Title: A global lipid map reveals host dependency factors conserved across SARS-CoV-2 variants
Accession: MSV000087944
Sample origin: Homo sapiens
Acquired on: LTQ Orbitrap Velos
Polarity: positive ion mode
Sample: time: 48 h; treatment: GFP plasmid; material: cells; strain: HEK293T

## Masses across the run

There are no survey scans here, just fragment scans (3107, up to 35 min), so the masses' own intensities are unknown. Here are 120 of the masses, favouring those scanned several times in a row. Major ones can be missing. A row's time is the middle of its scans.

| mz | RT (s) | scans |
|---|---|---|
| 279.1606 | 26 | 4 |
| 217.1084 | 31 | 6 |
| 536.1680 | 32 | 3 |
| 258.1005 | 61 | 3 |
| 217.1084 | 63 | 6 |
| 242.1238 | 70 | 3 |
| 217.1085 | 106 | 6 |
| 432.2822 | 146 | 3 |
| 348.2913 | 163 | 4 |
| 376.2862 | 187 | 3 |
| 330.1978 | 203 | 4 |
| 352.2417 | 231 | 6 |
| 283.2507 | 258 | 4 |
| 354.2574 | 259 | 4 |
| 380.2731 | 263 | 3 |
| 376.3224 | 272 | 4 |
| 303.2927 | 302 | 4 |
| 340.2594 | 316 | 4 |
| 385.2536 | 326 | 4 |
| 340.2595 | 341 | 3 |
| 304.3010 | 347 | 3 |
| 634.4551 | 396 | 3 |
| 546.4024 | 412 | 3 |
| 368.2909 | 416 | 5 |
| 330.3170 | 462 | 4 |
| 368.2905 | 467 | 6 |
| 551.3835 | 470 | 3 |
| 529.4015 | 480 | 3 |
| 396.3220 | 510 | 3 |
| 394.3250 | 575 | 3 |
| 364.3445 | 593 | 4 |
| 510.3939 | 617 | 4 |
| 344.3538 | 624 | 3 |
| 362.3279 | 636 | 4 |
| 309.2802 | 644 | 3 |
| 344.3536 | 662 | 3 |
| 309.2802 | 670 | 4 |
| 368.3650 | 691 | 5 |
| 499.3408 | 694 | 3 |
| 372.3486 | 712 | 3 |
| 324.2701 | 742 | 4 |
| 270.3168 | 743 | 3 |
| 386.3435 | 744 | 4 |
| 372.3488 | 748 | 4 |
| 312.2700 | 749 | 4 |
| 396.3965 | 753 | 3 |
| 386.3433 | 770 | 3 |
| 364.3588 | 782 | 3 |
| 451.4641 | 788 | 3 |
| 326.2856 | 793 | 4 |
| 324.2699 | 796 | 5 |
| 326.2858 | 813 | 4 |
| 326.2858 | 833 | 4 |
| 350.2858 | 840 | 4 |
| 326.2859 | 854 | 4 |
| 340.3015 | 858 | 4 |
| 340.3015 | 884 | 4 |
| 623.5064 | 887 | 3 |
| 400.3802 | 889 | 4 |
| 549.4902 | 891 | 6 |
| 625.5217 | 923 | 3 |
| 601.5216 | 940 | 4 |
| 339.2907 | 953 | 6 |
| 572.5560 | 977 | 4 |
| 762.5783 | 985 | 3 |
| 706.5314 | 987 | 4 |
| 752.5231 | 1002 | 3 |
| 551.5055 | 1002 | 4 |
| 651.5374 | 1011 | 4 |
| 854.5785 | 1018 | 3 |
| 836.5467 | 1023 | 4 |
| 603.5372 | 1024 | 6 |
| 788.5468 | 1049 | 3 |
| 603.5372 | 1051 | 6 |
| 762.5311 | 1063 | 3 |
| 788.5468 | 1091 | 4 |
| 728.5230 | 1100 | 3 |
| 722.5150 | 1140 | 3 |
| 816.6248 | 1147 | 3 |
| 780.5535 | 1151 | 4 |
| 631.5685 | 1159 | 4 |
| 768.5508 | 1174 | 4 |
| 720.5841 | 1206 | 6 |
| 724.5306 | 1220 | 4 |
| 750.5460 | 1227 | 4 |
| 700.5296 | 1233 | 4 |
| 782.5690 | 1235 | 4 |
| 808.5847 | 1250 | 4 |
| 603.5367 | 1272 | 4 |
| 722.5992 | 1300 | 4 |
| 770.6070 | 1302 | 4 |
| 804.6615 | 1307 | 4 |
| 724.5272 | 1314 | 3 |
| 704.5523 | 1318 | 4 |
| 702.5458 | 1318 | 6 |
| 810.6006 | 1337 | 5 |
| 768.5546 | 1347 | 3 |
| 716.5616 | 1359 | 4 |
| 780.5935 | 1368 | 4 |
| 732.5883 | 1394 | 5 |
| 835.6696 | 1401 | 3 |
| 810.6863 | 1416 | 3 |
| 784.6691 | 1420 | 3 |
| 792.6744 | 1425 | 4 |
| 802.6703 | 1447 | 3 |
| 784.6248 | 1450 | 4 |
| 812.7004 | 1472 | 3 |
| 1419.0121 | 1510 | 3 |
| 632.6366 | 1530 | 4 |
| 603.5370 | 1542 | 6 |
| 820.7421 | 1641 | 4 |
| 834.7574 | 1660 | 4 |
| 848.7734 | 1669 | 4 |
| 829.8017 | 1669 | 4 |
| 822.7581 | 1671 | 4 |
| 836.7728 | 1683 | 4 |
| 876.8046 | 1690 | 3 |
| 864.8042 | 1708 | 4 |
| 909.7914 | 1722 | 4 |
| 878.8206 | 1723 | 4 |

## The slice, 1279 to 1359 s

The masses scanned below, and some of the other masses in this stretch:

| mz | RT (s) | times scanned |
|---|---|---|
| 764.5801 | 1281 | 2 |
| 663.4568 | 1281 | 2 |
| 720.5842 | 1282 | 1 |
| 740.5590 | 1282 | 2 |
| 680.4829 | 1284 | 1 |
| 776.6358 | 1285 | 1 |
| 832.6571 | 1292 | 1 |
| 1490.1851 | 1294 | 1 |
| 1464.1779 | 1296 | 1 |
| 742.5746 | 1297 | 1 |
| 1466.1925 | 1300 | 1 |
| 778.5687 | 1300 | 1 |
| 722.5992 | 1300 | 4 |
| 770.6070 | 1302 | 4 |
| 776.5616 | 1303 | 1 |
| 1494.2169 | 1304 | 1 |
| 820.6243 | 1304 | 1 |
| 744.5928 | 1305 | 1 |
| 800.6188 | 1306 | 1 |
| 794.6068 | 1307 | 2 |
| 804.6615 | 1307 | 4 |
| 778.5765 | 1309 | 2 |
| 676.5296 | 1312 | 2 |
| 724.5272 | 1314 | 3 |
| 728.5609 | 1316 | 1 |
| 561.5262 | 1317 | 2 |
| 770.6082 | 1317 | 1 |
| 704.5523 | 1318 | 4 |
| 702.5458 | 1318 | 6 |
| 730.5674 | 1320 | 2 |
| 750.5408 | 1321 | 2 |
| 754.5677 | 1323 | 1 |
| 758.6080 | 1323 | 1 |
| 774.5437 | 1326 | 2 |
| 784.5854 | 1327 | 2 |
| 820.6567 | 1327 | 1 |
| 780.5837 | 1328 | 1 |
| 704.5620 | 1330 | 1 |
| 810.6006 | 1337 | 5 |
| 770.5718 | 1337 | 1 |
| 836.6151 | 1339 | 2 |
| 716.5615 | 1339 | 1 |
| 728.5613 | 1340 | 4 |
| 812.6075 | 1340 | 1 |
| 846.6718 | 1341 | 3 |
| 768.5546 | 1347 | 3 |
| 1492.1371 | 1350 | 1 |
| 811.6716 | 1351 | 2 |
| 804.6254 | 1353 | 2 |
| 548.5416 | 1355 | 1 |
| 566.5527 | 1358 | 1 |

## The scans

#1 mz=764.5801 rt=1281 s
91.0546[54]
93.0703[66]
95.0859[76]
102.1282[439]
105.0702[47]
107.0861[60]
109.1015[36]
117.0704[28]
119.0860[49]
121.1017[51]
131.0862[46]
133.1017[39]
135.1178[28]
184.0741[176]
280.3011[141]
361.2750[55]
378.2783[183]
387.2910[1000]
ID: By mass alone: 107.0861 C8H11+, 102.1282 C6H16N+, 95.0859 C7H11+, 93.0703 C7H9+, 91.0546 C7H7+.

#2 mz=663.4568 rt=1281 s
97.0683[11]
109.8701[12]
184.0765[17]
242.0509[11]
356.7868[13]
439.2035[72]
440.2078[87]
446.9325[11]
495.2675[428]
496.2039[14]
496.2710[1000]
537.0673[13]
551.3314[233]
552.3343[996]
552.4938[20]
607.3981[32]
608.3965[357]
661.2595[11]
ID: Likely Tris(2,4-di-tert-butylphenyl)phosphate, CC(C)(C)c1ccc(OP(=O)(Oc2ccc(C(C)(C)C)cc2C(C)(C)C)Oc2ccc(C(C)(C)C)cc2C(C)(C)C)c(C(C)(C)C)c1 (C42H63O4P, [M+H]+).

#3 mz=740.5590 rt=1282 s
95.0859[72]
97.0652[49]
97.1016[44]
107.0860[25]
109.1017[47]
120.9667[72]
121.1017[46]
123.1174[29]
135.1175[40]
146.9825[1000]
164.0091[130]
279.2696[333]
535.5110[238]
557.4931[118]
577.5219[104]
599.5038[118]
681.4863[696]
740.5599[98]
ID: Losses from the precursor: C3H9N to 681.4863. C40H80NNaO7P+; most likely C40H80NO7P as [M+Na]+. No structure assigned. Confidence 0.88. Class: Glycerophospholipids.

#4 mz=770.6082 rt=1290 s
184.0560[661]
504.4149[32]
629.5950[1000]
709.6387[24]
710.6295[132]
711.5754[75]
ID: Best ion formula, uncertain: C44H85NO7P+. A better scan would help confirm this.

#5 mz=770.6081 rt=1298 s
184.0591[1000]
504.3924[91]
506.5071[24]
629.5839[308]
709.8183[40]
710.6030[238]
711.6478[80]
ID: Ion formula C44H85NO7P+; adduct and structure open. A better scan would help confirm this.

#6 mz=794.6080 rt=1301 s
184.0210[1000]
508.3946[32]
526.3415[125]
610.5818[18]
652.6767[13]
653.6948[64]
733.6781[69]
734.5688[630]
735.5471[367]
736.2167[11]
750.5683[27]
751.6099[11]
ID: Best ion formula, uncertain: C46H85NO7P+. A better scan would help confirm this. Much of the strong signal is not assigned to this ion.

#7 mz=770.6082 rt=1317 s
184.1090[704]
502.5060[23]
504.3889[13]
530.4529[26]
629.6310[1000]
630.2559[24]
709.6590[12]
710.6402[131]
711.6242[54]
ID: Best ion formula, uncertain: C44H85NO7P+.

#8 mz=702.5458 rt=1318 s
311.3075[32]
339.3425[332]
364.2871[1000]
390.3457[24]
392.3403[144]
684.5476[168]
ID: A weak lead: PE 34:0, C39H78NO8P, [M+H-H2O]+. Confidence 0.61.

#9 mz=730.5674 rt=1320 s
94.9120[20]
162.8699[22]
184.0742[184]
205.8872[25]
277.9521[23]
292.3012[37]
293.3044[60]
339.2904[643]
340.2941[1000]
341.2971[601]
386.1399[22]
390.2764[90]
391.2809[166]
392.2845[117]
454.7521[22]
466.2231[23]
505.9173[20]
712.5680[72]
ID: Best ion formula, uncertain: C41H79NO7P+. The selected precursor is its M+2 isotope peak.

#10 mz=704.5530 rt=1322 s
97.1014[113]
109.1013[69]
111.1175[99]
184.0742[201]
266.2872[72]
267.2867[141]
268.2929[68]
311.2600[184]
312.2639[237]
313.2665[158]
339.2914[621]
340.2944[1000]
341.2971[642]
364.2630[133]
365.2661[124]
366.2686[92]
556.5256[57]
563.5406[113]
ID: By mass alone: 111.1175 C8H15+, 109.1013 C8H13+, 97.1014 C7H13+.

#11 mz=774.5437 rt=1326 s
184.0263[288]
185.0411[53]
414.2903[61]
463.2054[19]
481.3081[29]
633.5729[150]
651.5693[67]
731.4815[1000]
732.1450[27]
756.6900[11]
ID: Best ion formula, uncertain: C43H78NNaO7P+. A better scan would help confirm this.

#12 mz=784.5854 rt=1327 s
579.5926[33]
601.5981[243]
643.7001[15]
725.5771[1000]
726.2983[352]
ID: A weak lead: PC 34:0, C42H84NO8P, [M+Na]+. A better scan would help confirm this. Confidence 0.62.

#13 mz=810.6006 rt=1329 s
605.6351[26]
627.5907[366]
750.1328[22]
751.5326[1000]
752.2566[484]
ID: Best ion formula, uncertain: C44H86NNaO8P+. Much of the strong signal is not assigned to this ion.

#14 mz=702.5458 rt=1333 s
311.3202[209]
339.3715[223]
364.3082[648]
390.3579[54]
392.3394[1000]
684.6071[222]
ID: Best ion formula, uncertain: C39H77NO7P+.

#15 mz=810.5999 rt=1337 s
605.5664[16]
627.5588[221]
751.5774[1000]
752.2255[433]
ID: Best ion formula, uncertain: C44H86NNaO8P+. A better scan would help confirm this. Much of the strong signal is not assigned to this ion.

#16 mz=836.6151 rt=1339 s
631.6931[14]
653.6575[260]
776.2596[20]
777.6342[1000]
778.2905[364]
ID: Best ion formula, uncertain: C46H88NNaO8P+. A better scan would help confirm this. Much of the strong signal is not assigned to this ion.

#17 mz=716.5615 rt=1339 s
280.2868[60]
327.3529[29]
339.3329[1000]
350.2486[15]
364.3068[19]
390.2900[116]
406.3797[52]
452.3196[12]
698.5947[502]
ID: Ion formula C40H79NO7P+; adduct and structure open. A better scan would help confirm this. Much of the strong signal is not assigned to this ion.

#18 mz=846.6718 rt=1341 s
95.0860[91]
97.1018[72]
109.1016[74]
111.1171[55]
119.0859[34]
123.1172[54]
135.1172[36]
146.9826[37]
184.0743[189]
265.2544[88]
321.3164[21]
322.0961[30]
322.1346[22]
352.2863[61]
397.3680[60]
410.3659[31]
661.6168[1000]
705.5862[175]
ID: By mass alone: 123.1172 C9H15+, 111.1171 C8H15+, 109.1016 C8H13+, 97.1018 C7H13+, 95.0860 C7H11+.

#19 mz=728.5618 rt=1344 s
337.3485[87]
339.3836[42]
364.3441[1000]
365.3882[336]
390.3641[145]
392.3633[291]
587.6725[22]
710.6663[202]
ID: Best ion formula, uncertain: C41H79NO7P+. A better scan would help confirm this. Much of the strong signal is not assigned to this ion.

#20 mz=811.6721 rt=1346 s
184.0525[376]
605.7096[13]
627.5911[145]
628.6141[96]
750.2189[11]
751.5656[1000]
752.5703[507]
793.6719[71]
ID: Best ion formula, uncertain: C47H92N2O6P+. A better scan would help confirm this. Much of the strong signal is not assigned to this ion.

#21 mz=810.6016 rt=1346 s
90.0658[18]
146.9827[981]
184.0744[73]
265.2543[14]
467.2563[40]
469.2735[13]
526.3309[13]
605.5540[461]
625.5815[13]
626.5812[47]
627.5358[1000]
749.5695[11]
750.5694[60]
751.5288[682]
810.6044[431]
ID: Losses from the precursor: C3H9N to 751.5288. Likely the lipid PC 36:1 (C44H86NO8P, [M+Na]+). A better scan would help confirm this. Confidence 0.76.

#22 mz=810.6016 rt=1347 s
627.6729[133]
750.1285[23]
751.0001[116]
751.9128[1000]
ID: Best ion formula, uncertain: C44H86NNaO8P+. A better scan would help confirm this. Much of the strong signal is not assigned to this ion.

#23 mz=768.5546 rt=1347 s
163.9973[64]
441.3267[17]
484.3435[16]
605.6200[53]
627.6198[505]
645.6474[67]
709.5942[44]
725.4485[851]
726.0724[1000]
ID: Best ion formula, uncertain: C41H80NNaO8P+. Much of the strong signal is not assigned to this ion.

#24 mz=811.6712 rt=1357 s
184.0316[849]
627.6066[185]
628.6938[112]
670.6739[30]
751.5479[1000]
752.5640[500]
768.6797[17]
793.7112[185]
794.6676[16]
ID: Best ion formula, uncertain: C47H92N2O6P+. A better scan would help confirm this. Much of the strong signal is not assigned to this ion.

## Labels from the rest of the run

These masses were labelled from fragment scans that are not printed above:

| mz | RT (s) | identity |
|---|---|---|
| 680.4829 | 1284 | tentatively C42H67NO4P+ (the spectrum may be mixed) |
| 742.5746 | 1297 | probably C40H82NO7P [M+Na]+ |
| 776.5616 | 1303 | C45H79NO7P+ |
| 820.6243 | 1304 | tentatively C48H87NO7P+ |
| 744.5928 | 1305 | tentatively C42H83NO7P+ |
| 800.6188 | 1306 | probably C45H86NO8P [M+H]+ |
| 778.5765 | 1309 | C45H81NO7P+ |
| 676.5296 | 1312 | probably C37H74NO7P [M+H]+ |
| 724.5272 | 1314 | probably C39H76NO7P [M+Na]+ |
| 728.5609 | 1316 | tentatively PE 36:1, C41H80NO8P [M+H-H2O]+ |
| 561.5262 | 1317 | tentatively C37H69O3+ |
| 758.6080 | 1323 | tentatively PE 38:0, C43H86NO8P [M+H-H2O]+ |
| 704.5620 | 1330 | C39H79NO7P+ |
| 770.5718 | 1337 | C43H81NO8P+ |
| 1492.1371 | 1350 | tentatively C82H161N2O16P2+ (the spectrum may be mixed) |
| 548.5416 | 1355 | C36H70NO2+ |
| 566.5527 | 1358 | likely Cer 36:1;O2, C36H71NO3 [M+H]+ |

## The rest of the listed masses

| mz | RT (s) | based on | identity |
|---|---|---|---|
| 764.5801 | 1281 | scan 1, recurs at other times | unlabelled (perhaps background, or a peak's tail) |
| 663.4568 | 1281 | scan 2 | likely Tris(2,4-di-tert-butylphenyl)phosphate, C42H63O4P [M+H]+, usually a lab contaminant |
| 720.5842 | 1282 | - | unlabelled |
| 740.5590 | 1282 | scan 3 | probably C40H80NO7P [M+Na]+ |
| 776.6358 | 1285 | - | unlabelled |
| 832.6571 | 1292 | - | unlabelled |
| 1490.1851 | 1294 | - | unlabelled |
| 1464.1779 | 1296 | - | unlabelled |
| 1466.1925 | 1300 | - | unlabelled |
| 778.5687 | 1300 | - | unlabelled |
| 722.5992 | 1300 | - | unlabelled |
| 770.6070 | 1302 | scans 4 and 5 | tentatively C44H85NO7P+ |
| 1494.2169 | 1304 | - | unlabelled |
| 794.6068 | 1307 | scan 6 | tentatively C46H85NO7P+ (the spectrum may be mixed) |
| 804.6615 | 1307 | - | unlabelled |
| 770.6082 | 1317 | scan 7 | tentatively C44H85NO7P+ |
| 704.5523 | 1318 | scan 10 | unlabelled |
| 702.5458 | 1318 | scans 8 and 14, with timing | tentatively PE 34:0, C39H78NO8P [M+H-H2O]+, though it may just be [M+H]+ of the molecule that gives 724.5272 (C39H76NO7P) |
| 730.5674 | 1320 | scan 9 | perhaps an isotope peak of C41H79NO7P+ |
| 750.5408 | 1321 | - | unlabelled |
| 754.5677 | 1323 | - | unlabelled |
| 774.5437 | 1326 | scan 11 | tentatively C43H78NNaO7P+ |
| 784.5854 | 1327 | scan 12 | tentatively PC 34:0, C42H84NO8P [M+Na]+ |
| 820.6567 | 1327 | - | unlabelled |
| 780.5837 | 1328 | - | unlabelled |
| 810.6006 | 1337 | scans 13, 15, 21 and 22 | likely PC 36:1, C44H86NO8P [M+Na]+ |
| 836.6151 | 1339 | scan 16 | tentatively C46H88NNaO8P+ (the spectrum may be mixed) |
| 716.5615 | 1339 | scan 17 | probably C40H79NO7P+ (the spectrum may be mixed) |
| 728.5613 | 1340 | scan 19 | tentatively C41H79NO7P+ (the spectrum may be mixed) |
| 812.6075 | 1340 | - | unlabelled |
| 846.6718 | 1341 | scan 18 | unlabelled |
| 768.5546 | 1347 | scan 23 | tentatively C41H80NNaO8P+ (the spectrum may be mixed) |
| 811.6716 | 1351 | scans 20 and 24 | tentatively C47H92N2O6P+ (the spectrum may be mixed) |
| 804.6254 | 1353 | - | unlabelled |